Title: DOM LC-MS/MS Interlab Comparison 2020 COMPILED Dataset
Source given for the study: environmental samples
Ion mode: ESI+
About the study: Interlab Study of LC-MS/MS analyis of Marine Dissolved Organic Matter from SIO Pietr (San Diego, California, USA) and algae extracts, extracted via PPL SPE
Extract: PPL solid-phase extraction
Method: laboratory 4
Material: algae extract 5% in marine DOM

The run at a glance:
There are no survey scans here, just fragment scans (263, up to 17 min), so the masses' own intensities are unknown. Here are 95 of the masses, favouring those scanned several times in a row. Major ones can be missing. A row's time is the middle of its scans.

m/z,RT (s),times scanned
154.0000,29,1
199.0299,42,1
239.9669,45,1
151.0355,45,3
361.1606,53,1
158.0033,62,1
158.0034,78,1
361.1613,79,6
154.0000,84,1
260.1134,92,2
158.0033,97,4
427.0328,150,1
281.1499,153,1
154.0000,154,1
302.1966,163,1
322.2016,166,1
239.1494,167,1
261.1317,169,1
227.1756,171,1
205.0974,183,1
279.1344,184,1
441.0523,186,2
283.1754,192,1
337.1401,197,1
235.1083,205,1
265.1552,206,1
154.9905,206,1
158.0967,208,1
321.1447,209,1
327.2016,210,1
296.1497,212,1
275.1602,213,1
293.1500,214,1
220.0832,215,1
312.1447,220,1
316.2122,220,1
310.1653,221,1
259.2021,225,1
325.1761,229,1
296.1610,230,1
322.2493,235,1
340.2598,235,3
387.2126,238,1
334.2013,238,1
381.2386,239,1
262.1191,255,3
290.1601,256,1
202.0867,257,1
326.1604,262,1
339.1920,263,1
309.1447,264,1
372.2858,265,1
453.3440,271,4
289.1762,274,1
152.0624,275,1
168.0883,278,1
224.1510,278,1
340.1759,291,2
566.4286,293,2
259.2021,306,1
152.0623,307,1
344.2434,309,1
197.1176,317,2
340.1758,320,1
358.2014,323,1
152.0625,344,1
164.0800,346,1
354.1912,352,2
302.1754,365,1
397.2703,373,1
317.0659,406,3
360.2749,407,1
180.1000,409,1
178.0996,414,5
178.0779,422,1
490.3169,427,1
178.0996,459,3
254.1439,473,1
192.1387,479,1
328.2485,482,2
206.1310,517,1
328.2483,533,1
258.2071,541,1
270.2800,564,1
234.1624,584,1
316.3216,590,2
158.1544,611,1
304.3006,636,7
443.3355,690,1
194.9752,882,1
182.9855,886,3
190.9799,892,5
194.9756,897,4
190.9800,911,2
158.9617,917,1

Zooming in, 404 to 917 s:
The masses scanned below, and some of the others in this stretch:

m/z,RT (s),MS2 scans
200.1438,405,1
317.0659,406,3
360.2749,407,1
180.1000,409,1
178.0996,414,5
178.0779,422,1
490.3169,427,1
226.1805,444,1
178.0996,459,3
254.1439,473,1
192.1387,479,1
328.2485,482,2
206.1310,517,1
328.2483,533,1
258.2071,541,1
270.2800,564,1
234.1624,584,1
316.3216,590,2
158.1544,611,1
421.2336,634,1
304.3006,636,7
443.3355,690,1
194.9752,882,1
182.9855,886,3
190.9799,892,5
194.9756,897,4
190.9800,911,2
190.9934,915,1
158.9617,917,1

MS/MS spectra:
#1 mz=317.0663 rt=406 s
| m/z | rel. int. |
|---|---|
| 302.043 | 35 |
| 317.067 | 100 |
Tentative composition C16H13O7+. This scan alone may not settle the call.

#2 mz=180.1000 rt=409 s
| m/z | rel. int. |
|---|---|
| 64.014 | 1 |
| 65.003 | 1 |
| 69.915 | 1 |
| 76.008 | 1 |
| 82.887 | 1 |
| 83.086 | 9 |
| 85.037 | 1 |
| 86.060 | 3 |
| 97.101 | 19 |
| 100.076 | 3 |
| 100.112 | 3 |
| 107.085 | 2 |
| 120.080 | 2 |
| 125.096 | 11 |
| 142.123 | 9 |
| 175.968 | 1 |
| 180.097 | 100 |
Fragments with one fitting formula: 125.096 C8H13O+, 100.112 C6H14N+, 100.076 C5H10NO+, 97.101 C7H13+, 83.086 C6H11+. No confident formula. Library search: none.

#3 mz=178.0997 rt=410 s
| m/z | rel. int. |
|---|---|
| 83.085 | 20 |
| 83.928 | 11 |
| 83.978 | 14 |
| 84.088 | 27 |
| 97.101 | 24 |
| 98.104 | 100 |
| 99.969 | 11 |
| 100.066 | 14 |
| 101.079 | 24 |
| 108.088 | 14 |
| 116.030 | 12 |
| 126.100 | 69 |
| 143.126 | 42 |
The ion is C8H17ClNO+. This scan alone may not settle the call. Much of the strong signal is not assigned to this ion.

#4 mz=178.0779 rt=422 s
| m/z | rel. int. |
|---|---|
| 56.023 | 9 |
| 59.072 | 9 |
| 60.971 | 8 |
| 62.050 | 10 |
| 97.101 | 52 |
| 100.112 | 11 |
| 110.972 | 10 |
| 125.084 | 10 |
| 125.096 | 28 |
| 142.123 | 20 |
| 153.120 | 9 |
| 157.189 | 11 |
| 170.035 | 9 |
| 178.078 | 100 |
Fragments with one fitting formula: 100.112 C6H14N+. No confident formula. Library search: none.

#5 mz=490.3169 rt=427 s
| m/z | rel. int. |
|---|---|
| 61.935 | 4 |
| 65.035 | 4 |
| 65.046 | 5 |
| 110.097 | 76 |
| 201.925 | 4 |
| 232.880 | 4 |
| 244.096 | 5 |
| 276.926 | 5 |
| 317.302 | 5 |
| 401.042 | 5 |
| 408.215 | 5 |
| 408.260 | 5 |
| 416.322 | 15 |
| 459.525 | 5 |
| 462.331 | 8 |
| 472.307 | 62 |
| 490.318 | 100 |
Mass differences fit H2O to 472.307. The ion is C28H44NO6+. This scan alone may not settle the call.

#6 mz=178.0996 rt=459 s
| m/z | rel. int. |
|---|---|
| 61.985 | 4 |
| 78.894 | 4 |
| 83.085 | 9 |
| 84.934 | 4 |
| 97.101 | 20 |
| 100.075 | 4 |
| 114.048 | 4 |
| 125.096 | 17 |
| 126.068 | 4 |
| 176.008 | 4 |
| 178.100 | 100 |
The ion is C8H17ClNO+. This scan alone may not settle the call.

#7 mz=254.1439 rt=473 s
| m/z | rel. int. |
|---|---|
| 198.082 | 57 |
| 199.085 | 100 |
Mass differences fit C4H8 to 198.082. C11H19N5S, seen as [M+H]+; assigned to Irgarol, CSc1nc(NC2CC2)nc(NC(C)(C)C)n1. Much of the strong signal is not assigned to this ion.

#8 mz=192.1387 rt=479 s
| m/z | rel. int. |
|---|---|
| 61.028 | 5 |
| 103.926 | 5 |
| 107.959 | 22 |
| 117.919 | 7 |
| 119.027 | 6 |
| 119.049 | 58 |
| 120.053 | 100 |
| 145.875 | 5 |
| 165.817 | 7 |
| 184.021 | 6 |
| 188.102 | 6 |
The ion is C12H18NO+. Much of the strong signal is not assigned to this ion.

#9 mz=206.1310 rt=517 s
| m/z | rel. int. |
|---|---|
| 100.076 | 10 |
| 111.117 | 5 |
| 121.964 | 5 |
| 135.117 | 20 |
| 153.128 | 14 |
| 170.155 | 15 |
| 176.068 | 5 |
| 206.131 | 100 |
Mass differences fit HCl to 170.155. Fragments with one fitting formula: 170.155 C10H20NO+, 153.128 C10H17O+, 135.117 C10H15+, 111.117 C8H15+, 100.076 C5H10NO+. No confident formula. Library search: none.

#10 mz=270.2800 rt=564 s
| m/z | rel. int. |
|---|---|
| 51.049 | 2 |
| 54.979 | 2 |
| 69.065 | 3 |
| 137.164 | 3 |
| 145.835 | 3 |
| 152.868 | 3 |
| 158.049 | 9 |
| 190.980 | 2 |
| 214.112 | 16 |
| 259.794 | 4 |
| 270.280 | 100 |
Tentative composition C17H36NO+. This scan alone may not settle the call.

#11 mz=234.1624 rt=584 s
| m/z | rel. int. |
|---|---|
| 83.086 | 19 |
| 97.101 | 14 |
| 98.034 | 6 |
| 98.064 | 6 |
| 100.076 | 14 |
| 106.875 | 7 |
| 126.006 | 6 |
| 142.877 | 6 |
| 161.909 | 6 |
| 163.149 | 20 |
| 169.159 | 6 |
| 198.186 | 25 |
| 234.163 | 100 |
Mass differences fit HCl to 198.186. Tentative composition C12H25ClNO+. This scan alone may not settle the call.

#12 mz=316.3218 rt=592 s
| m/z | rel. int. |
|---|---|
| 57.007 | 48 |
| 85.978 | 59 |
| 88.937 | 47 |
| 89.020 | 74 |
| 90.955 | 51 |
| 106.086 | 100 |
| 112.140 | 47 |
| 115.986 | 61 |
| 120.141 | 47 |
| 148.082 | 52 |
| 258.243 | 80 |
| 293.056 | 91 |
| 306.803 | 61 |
Tentative composition C19H42NO2+. This scan alone may not settle the call. Much of the strong signal is not assigned to this ion.

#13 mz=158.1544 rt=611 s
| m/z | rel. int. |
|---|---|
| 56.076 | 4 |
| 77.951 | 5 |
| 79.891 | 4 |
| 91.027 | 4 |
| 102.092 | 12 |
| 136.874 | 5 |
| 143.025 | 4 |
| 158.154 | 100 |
Mass differences fit C4H8 to 102.092. The ion is C9H20NO+. This scan alone may not settle the call.

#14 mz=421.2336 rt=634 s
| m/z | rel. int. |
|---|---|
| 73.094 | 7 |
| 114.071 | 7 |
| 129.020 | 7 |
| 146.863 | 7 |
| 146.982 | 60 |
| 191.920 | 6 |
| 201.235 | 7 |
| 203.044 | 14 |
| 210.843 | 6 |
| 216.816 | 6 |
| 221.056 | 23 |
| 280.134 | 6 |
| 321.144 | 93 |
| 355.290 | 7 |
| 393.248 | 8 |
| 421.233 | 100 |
[M+Na]+ of C18H39O7P; best candidate, uncertain: Tri(butoxyethyl)phosphate, CCCCOCCOP(=O)(OCCOCCCC)OCCOCCCC. Another ion of the same compound would help confirm this.

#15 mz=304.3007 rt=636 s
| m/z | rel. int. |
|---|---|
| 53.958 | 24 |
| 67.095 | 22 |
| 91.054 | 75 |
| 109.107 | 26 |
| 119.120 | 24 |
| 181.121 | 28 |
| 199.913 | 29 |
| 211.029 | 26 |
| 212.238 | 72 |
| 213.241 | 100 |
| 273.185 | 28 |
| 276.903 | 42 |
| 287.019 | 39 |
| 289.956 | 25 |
The ion is C21H38N+. Much of the strong signal is not assigned to this ion.

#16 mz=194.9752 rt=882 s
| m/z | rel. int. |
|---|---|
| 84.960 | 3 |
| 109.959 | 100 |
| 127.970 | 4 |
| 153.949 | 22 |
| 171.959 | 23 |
Likely inorganic or metal-containing ion.

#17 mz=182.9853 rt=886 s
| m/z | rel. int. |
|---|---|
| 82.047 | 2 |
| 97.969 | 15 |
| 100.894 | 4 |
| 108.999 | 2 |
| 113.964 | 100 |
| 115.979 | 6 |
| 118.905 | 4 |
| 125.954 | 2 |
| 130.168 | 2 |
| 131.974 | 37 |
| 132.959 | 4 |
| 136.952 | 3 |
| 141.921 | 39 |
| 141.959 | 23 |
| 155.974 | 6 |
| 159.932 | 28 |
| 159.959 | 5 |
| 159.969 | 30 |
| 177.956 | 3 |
Likely inorganic or metal-containing ion.

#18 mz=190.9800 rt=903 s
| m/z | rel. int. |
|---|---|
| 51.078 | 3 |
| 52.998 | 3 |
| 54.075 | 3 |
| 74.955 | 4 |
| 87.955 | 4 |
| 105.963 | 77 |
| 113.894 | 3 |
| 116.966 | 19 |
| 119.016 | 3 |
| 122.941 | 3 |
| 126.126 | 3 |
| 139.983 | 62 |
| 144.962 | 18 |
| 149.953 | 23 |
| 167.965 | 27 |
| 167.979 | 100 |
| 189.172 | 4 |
Likely inorganic or metal-containing ion.

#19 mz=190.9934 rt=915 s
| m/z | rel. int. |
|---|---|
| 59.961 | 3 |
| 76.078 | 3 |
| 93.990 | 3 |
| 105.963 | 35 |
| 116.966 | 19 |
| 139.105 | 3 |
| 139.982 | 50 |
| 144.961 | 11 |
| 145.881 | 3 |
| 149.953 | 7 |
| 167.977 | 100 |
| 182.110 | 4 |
Likely inorganic or metal-containing ion.

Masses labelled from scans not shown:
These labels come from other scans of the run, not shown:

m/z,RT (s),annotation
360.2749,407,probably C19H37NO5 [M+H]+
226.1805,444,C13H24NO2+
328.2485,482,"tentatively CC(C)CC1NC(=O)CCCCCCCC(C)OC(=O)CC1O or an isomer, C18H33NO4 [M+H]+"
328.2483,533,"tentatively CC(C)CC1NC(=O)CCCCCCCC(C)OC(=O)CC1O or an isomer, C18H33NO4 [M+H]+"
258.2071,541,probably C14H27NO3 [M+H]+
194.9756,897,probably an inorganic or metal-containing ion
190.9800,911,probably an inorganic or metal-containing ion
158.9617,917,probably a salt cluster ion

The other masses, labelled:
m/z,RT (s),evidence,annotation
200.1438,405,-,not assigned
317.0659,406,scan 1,tentatively C16H13O7+
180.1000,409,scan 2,not assigned
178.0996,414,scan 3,probably C8H17ClNO+ (the spectrum may be mixed)
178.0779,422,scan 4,not assigned
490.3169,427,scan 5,probably C28H44NO6+
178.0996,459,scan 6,probably C8H17ClNO+
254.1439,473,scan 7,"likely Irgarol, C11H19N5S [M+H]+ (the spectrum may be mixed)"
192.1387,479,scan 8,probably C12H18NO+ (the spectrum may be mixed)
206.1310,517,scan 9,not assigned
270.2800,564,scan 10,tentatively C17H36NO+
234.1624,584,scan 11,tentatively C12H25ClNO+
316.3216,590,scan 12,tentatively C19H42NO2+ (the spectrum may be mixed)
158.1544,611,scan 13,probably C9H20NO+
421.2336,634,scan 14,"tentatively Tri(butoxyethyl)phosphate, C18H39O7P [M+Na]+, usually a lab contaminant"
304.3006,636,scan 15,probably C21H38N+ (the spectrum may be mixed)
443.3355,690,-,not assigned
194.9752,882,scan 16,probably an inorganic or metal-containing ion
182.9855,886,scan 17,probably an inorganic or metal-containing ion
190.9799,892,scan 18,probably an inorganic or metal-containing ion
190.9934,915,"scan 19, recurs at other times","probably an inorganic or metal-containing ion (perhaps background, or a peak's tail)"